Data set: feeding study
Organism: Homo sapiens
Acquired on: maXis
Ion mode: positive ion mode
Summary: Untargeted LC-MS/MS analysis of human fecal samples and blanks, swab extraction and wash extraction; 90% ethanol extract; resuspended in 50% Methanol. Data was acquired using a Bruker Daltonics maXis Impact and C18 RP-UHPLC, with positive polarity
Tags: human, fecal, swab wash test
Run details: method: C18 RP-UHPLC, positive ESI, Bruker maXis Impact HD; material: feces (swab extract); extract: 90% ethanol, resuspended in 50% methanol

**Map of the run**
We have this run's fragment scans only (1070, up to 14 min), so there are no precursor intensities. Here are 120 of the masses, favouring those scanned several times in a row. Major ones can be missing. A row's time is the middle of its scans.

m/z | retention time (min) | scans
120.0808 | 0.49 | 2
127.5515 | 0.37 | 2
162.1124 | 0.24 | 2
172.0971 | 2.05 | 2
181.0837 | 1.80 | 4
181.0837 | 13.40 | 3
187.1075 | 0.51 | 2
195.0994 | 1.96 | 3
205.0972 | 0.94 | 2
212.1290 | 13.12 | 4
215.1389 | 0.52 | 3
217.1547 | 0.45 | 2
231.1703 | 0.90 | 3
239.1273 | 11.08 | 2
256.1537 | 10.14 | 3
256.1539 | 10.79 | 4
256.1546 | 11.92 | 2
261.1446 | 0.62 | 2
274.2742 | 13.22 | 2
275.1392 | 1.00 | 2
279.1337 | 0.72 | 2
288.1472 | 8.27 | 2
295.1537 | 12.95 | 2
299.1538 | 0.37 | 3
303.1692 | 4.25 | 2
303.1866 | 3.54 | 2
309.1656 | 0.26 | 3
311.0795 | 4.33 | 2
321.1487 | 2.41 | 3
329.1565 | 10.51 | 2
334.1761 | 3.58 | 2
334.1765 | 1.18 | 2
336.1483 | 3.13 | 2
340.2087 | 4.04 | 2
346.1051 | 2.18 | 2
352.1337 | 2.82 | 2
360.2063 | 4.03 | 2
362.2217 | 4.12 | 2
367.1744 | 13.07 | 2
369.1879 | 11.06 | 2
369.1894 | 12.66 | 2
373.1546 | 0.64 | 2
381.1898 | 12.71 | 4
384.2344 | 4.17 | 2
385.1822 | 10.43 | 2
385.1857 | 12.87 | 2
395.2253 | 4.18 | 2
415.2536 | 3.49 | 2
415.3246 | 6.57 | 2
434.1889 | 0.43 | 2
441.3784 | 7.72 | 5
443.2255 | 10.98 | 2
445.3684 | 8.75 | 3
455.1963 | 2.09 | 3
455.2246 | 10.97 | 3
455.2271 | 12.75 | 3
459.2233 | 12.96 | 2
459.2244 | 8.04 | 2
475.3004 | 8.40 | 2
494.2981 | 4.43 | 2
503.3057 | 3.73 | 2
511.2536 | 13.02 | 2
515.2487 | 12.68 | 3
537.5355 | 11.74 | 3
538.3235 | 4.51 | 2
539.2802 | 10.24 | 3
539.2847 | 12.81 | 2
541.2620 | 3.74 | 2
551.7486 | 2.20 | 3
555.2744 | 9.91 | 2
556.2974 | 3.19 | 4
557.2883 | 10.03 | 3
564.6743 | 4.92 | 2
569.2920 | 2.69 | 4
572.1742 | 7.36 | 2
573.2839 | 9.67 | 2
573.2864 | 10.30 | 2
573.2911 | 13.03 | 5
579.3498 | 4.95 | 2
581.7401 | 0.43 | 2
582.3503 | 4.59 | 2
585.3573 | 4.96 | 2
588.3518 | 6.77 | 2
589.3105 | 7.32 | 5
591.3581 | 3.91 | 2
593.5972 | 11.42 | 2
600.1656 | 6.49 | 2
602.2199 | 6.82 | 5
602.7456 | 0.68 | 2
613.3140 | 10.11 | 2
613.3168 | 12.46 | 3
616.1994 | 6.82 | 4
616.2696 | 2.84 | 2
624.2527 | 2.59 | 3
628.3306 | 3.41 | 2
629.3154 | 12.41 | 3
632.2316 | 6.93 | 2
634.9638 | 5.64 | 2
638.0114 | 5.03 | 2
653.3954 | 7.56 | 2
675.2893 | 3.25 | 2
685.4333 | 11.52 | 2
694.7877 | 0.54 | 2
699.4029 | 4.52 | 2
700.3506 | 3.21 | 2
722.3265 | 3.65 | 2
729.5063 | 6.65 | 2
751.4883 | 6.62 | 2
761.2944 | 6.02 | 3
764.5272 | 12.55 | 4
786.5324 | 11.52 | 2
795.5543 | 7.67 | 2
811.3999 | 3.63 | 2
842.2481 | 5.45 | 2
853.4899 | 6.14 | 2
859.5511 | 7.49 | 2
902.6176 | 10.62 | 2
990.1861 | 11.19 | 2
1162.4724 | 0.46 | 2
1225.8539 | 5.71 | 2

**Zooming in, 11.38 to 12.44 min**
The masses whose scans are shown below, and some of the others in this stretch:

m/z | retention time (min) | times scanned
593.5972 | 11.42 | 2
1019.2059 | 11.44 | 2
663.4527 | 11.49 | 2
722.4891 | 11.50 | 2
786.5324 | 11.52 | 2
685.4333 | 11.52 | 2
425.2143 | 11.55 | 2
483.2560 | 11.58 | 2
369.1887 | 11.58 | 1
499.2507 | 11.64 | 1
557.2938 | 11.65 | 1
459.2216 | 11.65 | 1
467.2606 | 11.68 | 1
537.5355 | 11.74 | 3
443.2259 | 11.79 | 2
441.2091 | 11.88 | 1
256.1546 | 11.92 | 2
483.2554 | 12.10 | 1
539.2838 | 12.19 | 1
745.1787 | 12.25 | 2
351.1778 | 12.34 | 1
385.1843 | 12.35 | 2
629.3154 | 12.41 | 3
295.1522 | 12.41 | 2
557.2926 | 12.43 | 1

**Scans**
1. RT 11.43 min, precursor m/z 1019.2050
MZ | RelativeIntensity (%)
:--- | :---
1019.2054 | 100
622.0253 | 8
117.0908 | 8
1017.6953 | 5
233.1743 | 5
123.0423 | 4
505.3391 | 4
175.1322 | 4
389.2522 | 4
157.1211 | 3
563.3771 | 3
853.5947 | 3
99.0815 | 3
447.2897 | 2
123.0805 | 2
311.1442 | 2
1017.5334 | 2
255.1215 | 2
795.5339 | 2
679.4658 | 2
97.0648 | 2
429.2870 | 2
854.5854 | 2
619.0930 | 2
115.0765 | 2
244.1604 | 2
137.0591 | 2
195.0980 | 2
Small ions: 123.0805 C8H11O+, 97.0648 C6H9O+.

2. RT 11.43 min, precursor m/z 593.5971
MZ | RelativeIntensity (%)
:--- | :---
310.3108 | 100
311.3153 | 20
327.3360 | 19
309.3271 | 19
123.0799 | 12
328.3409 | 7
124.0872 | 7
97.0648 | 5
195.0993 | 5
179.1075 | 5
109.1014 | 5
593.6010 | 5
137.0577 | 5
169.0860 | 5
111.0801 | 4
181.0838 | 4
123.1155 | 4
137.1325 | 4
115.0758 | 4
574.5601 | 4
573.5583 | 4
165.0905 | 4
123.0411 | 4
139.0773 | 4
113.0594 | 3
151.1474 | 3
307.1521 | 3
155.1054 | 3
Tentatively CCCCCCCCCCCCCCCCCC(=O)NCCNC(=O)CCCCCCCCCCCCCCCCC or a related isomer (C38H76N2O2, [M+H]+). Estimated probability 0.54.
Peak formulas, by exact mass: 593.6010 C38H77N2O2+ precursor; 327.3360 C20H43N2O+; 310.3108 C20H40NO+; 309.3271 C20H41N2+; 179.1075 C11H15O2+; 137.1325 C10H17+; 123.0799 C8H11O+; 115.0758 C6H11O2+; 111.0801 C7H11O+; 109.1014 C8H13+; 97.0648 C6H9O+

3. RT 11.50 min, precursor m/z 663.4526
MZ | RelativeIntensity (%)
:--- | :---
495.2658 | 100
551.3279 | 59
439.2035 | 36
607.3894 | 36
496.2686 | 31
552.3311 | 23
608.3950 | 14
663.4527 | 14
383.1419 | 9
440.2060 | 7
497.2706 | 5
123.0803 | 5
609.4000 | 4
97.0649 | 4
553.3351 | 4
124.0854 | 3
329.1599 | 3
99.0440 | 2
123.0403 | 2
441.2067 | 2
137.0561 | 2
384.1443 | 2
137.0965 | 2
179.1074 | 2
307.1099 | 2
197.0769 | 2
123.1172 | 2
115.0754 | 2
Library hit: Tris(2,4-di-tert-butylphenyl)phosphate; C42H63O4P; [M+H]+; CC(C)(C)c1ccc(OP(=O)(Oc2ccc(C(C)(C)C)cc2C(C)(C)C)Oc2ccc(C(C)(C)C)cc2C(C)(C)C)c(C(C)(C)C)c1.
Peak formulas, by exact mass: 663.4527 C42H64O4P+ precursor; 607.3894 C38H56O4P+ (C4H8 lost); 551.3279 C34H48O4P+ (C8H16 lost); 495.2658 C30H40O4P+ (C12H24 lost); 439.2035 C26H32O4P+; 383.1419 C22H24O4P+

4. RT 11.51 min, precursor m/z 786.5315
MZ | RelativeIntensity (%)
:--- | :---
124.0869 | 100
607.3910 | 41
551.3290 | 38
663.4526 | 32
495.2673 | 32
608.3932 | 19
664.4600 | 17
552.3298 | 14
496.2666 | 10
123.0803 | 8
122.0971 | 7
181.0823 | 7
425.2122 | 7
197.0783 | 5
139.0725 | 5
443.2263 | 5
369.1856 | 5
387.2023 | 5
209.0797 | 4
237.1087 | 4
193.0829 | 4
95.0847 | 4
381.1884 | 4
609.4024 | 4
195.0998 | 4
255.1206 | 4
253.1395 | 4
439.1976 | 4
Small ions: 124.0869 C6H10N3+, 122.0971 C8H12N+.

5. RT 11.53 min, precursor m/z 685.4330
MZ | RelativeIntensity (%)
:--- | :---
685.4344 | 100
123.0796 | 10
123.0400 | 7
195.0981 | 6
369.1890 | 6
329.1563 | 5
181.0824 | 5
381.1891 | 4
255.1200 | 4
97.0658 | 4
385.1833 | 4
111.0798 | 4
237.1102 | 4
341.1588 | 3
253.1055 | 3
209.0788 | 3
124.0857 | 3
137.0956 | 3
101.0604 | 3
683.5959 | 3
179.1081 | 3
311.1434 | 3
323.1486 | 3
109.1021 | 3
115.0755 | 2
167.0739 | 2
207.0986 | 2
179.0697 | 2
Comes out with scan 3, and together they fit one molecule, C42H63O4P, as [M+H]+ there and [M+Na]+ here. Going by this scan only: Small ions: 115.0755 C6H11O2+, 101.0604 C5H9O2+.

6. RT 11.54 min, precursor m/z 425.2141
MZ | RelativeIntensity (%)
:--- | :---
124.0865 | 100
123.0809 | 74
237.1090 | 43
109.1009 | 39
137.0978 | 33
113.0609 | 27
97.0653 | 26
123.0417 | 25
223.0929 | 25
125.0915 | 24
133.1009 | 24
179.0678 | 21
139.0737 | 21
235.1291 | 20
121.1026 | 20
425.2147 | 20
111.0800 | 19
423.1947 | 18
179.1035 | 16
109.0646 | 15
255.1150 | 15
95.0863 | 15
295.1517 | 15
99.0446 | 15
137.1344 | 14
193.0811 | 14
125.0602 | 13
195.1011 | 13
Tentative composition C20H34NaO8+. This spectrum alone may not be enough to confirm it. Estimated probability 0.61.
Peak formulas, by exact mass: 425.2147 C20H34NaO8+ precursor; 295.1517 C14H24NaO5+ (C6H10O3 lost); 237.1090 C11H18NaO4+ (C9H16O4 lost); 195.1011 C11H15O3+; 179.1035 C9H16NaO2+; 179.0678 C8H12NaO3+; 139.0737 C6H12NaO2+; 133.1009 C10H13+; 125.0602 C7H9O2+; 123.0809 C8H11O+; 123.0417 C5H8NaO2+; 111.0800 C7H11O+; 109.1009 C8H13+; 109.0646 C7H9O+; 99.0446 C5H7O2+; 97.0653 C6H9O+; 95.0863 C7H11+

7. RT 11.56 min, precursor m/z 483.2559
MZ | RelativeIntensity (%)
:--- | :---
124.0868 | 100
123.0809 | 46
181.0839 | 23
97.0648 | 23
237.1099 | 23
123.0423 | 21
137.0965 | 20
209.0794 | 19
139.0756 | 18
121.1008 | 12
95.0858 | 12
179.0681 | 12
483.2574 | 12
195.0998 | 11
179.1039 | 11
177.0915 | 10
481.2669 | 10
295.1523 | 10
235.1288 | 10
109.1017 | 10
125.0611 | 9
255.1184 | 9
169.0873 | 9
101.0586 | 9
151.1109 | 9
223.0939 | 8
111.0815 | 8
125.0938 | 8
Small ions: 137.0965 C9H13O+, 124.0868 C6H10N3+, 123.0809 C8H11O+, 121.1008 C9H13+, 109.1017 C8H13+, 97.0648 C6H9O+, 95.0858 C7H11+. Tentative formulas, best first: C21H35N6O7+ 0.09.

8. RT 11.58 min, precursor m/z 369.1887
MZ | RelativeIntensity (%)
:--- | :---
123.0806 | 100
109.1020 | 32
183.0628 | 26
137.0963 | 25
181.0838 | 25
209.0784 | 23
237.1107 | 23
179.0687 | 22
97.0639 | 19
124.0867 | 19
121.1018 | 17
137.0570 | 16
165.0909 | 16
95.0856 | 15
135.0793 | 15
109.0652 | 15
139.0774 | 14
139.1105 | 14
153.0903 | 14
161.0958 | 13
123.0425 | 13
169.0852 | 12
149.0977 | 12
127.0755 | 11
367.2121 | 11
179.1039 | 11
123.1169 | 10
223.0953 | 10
Small ions: 137.0963 C9H13O+, 127.0755 C7H11O2+, 123.1169 C9H15+, 123.0806 C8H11O+, 121.1018 C9H13+, 109.1020 C8H13+, 109.0652 C7H9O+, 95.0856 C7H11+. Tentative formulas, best first: C17H30NaO7+ 0.15.

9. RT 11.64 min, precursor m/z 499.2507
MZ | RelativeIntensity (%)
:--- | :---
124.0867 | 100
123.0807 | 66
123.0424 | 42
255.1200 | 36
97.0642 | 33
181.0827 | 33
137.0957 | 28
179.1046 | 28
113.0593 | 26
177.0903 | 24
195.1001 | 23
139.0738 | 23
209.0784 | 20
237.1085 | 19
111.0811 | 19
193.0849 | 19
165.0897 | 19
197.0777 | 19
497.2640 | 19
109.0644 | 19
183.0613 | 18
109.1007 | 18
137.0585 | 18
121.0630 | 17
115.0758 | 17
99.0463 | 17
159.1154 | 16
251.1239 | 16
Tentative composition C23H40NaO10+. Estimated probability 0.56.
Peak formulas, by exact mass: 255.1200 C11H20NaO5+; 209.0784 C9H14NaO4+; 197.0777 C8H14NaO4+; 195.1001 C9H16NaO3+; 181.0827 C8H14NaO3+; 179.1046 C9H16NaO2+; 177.0903 C11H13O2+; 139.0738 C6H12NaO2+; 137.0957 C9H13O+; 123.0807 C8H11O+; 123.0424 C5H8NaO2+; 121.0630 C6H10NaO+; 115.0758 C6H11O2+; 113.0593 C6H9O2+; 111.0811 C7H11O+; 109.1007 C8H13+; 109.0644 C7H9O+; 97.0642 C6H9O+

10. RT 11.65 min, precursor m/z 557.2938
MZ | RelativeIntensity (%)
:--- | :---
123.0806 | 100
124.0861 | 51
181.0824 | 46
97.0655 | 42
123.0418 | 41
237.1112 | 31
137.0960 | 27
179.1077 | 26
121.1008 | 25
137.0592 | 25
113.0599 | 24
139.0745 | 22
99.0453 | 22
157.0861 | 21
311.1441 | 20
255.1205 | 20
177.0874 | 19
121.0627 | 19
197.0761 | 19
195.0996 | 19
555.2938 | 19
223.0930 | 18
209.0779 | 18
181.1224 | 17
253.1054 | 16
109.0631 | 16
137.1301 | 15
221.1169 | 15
Small ions: 157.0861 C8H13O3+, 123.0806 C8H11O+, 121.1008 C9H13+, 113.0599 C6H9O2+, 97.0655 C6H9O+.

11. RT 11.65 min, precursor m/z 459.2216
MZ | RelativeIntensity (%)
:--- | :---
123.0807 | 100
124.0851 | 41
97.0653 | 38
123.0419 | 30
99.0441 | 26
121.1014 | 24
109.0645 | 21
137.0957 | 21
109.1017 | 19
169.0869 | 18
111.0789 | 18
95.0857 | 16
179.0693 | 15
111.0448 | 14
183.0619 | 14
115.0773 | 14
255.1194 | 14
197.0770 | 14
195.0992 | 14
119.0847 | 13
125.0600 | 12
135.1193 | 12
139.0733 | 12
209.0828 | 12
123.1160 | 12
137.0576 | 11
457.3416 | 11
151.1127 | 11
Tentative composition C22H35O10+. This spectrum alone may not be enough to confirm it. Estimated probability 0.54.
Ranked candidates for C22H34O10 [M+H]+: CC1=CC(=O)CC(C)(C)C1CCC(C)OC1OC(COC(=O)CC(=O)O)C(O)C(O)C1O: 17%; not listed: 83%
Peak formulas, by exact mass: 179.0693 C10H11O3+; 169.0869 C9H13O3+; 151.1127 C10H15O+; 137.0957 C9H13O+; 125.0600 C7H9O2+; 123.1160 C9H15+; 123.0807 C8H11O+; 121.1014 C9H13+; 119.0847 C9H11+; 111.0448 C6H7O2+; 109.1017 C8H13+; 109.0645 C7H9O+; 99.0441 C5H7O2+; 97.0653 C6H9O+; 95.0857 C7H11+

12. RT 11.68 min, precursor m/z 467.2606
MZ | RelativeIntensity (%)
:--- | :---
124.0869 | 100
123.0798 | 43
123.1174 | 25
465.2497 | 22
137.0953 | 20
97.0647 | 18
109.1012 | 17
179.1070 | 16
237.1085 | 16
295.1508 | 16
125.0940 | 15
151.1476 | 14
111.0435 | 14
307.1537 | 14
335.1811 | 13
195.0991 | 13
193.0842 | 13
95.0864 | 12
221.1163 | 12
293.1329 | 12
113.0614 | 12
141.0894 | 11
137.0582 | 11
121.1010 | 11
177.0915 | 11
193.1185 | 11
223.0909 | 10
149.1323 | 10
Tentative formulas, best first: C21H35N6O6+ 0.82. The first would be C21H34N6O6 as [M+H]+. Assuming C21H35N6O6+: assigned product ions: 335.1811 C15H23N6O3+, 307.1537 C17H23O5+, 295.1508 C12H19N6O3+, 195.0991 C7H11N6O+, 193.1185 C7H17N2O4+, 193.0842 C7H9N6O+, 179.1070 C11H15O2+, 177.0915 C11H13O2+, 151.1476 C11H19+, 149.1323 C11H17+, 137.0953 C9H13O+, 124.0869 C6H10N3+, 123.1174 C9H15+, 123.0798 C8H11O+, 121.1010 C9H13+, 111.0435 C6H7O2+, 109.1012 C8H13+, 97.0647 C6H9O+, 95.0864 C7H11+.

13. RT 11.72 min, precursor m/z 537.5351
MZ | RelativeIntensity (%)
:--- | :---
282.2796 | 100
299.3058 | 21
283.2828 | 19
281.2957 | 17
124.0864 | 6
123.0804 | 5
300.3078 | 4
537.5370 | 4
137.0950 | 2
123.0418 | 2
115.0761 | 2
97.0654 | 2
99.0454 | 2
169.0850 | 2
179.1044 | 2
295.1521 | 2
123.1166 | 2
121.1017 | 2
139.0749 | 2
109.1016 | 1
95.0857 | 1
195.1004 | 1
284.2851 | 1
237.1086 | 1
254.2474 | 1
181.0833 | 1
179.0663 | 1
Tentatively N-[2-(hexadecanoylamino)ethyl]hexadecanamide, CCCCCCCCCCCCCCCC(=O)NCCNC(=O)CCCCCCCCCCCCCCC or a related isomer (C34H68N2O2, [M+H]+). Estimated probability 0.66.
Peak formulas, by exact mass: 537.5370 C34H69N2O2+ precursor; 299.3058 C18H39N2O+; 282.2796 C18H36NO+; 281.2957 C18H37N2+; 123.0804 C8H11O+

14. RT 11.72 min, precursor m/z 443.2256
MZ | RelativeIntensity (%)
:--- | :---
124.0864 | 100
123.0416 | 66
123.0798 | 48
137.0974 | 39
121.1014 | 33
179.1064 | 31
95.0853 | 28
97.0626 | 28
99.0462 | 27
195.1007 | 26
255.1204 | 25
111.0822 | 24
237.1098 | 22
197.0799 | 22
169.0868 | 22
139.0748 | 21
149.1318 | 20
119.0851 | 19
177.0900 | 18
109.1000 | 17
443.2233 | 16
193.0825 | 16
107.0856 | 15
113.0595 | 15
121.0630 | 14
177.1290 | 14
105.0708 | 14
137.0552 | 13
Small ions: 169.0868 C9H13O3+, 149.1318 C11H17+, 124.0864 C6H10N3+, 121.1014 C9H13+, 119.0851 C9H11+, 107.0856 C8H11+, 95.0853 C7H11+. Tentative formulas, best first: C20H36NaO9+ 0.11.

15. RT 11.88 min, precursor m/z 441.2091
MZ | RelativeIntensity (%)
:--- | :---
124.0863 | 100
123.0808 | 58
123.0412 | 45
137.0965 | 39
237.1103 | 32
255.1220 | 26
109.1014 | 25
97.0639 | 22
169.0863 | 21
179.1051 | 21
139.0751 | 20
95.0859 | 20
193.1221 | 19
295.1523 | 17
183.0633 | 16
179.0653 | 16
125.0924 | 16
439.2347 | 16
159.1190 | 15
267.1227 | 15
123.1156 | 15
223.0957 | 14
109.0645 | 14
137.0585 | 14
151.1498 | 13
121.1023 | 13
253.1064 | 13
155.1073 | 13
Precursor loses C6H10O4 to 295.1523. Small ions: 155.1073 C9H15O2+, 137.0965 C9H13O+, 124.0863 C6H10N3+, 123.0808 C8H11O+, 109.1014 C8H13+, 95.0859 C7H11+.

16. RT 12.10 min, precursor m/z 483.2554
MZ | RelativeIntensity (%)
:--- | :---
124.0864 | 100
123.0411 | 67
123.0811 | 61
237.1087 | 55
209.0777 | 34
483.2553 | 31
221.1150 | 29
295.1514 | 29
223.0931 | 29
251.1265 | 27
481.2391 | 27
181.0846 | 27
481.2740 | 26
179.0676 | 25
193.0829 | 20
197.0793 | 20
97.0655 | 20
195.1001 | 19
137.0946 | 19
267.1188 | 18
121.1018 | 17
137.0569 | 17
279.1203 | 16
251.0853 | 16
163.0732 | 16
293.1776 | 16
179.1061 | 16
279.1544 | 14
Small ions: 124.0864 C6H10N3+, 123.0811 C8H11O+, 121.1018 C9H13+, 97.0655 C6H9O+.

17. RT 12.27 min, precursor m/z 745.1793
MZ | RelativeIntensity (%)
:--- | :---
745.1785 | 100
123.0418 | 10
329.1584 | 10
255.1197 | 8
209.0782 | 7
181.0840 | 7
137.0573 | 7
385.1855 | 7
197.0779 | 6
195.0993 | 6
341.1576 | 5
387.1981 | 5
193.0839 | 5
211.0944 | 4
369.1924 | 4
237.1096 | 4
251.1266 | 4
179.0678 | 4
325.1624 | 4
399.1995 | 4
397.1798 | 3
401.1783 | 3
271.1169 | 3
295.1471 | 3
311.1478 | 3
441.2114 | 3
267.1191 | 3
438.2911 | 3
Tentative formulas, best first: C29H38NaO21+ 0.13.

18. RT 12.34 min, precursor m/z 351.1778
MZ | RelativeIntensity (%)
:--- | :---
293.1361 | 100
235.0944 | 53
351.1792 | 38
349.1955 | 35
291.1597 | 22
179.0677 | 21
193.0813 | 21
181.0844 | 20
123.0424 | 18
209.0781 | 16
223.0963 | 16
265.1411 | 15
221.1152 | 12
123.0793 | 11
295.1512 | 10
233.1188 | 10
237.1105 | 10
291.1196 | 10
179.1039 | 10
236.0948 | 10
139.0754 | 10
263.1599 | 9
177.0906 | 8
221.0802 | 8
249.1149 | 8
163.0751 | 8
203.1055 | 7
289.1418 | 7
Ion C17H28NaO6+, likely [M+Na]+ of C17H28O6; structure open. Estimated probability 0.81.
Peak formulas, by exact mass: 351.1792 C17H28NaO6+ precursor; 295.1512 C14H24NaO5+ (C3H4O lost); 293.1361 C14H22NaO5+ (C3H6O lost); 291.1597 C17H23O4+; 291.1196 C14H20NaO5+ (C3H8O lost); 289.1418 C15H22NaO4+ (C2H6O2 lost); 265.1411 C13H22NaO4+ (C4H6O2 lost); 237.1105 C11H18NaO4+ (C6H10O2 lost); 235.0944 C11H16NaO4+ (C6H12O2 lost); 223.0963 C12H15O4+; 221.1152 C11H18NaO3+ (C6H10O3 lost); 209.0781 C9H14NaO4+ (C8H14O2 lost); 181.0844 C8H14NaO3+ (C9H14O3 lost); 179.1039 C9H16NaO2+ (C8H12O4 lost); 179.0677 C8H12NaO3+ (C9H16O3 lost); 177.0906 C11H13O2+; 163.0751 C10H11O2+; 139.0754 C8H11O2+; 123.0424 C5H8NaO2+

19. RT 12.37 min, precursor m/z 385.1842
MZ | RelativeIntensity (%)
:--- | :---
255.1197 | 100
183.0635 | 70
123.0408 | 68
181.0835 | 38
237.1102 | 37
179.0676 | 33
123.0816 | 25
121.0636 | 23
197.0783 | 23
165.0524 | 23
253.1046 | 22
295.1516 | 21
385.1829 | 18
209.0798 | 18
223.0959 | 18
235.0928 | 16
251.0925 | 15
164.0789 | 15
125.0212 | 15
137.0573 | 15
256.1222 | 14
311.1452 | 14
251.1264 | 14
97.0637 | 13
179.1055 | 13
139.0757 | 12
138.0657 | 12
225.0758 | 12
Tentative composition C17H30NaO8+. Estimated probability 0.60.
Peak formulas, by exact mass: 385.1829 C17H30NaO8+ precursor; 311.1452 C14H24NaO6+ (C3H6O2 lost); 295.1516 C14H24NaO5+ (C3H6O3 lost); 255.1197 C11H20NaO5+ (C6H10O3 lost); 253.1046 C11H18NaO5+ (C6H12O3 lost); 251.1264 C12H20NaO4+ (C5H10O4 lost); 237.1102 C11H18NaO4+ (C6H12O4 lost); 209.0798 C11H13O4+; 197.0783 C8H14NaO4+ (C9H16O4 lost); 183.0635 C7H12NaO4+; 181.0835 C8H14NaO3+; 179.0676 C8H12NaO3+; 165.0524 C7H10NaO3+; 139.0757 C8H11O2+; 137.0573 C6H10NaO2+; 125.0212 C4H6NaO3+; 123.0408 C5H8NaO2+

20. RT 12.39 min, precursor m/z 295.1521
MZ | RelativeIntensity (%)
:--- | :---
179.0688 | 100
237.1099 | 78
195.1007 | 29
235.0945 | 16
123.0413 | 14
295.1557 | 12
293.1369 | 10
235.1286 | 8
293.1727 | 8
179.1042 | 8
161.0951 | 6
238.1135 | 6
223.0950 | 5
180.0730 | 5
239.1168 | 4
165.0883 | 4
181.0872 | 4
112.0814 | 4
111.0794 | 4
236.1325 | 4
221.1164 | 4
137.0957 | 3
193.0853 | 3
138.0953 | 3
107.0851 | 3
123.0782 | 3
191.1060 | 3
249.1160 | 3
Tentative composition C14H24NaO5+. Estimated probability 0.80.
Ranked candidates for C14H24O5 [M+Na]+: 1,2-bis[(4S)-2,2-dimethyl-1,3-dioxolan-4-yl]but-3-en-2-ol, C=CC(O)(CC1COC(C)(C)O1)C1COC(C)(C)O1: 16%; not listed: 84%
Peak formulas, by exact mass: 237.1099 C11H18NaO4+ (C3H6O lost); 235.0945 C11H16NaO4+ (C3H8O lost); 223.0950 C10H16NaO4+ (C4H8O lost); 195.1007 C11H15O3+; 179.1042 C9H16NaO2+ (C5H8O3 lost); 179.0688 C8H12NaO3+ (C6H12O2 lost); 165.0883 C8H14NaO2+ (C6H10O3 lost); 123.0413 C5H8NaO2+ (C9H16O3 lost)

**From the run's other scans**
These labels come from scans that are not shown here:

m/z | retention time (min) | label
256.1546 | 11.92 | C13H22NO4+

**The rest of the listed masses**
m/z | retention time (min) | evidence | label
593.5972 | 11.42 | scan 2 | tentatively CCCCCCCCCCCCCCCCCC(=O)NCCNC(=O)CCCCCCCCCCCCCCCCC or an isomer, C38H76N2O2 [M+H]+, usually a lab contaminant
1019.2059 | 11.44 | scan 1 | not assigned
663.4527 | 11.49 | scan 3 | putatively Tris(2,4-di-tert-butylphenyl)phosphate, C42H63O4P [M+H]+, usually a lab contaminant
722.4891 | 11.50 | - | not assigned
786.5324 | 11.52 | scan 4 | not assigned
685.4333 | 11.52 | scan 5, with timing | probably [M+Na]+ of the molecule that gives 663.4527 (putatively Tris(2,4-di-tert-butylphenyl)phosphate), usually a lab contaminant
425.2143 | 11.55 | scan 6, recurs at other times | tentatively C20H34NaO8+ (perhaps background, or a peak's tail)
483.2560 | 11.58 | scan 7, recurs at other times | not assigned (perhaps background, or a peak's tail)
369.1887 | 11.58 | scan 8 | not assigned
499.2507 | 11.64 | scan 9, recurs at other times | tentatively C23H40NaO10+ (perhaps background, or a peak's tail)
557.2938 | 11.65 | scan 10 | not assigned
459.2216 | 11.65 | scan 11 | tentatively C22H35O10+
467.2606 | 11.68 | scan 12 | not assigned
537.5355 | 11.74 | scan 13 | tentatively N-[2-(hexadecanoylamino)ethyl]hexadecanamide or an isomer, C34H68N2O2 [M+H]+, usually a lab contaminant
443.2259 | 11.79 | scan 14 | not assigned
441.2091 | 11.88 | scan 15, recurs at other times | not assigned (perhaps background, or a peak's tail)
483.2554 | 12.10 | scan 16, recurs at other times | not assigned (perhaps background, or a peak's tail)
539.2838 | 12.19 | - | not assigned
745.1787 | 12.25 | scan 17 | not assigned
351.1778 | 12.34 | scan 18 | probably C17H28O6 [M+Na]+
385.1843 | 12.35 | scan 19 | tentatively C17H30NaO8+
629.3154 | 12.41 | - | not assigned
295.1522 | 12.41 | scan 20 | tentatively C14H24NaO5+
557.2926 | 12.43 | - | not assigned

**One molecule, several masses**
- At 11.49 min, 2 masses probably come from one molecule, putatively Tris(2,4-di-tert-butylphenyl)phosphate (C42H63O4P), usually a lab contaminant: 663.4527 [M+H]+ and 685.4333 [M+Na]+.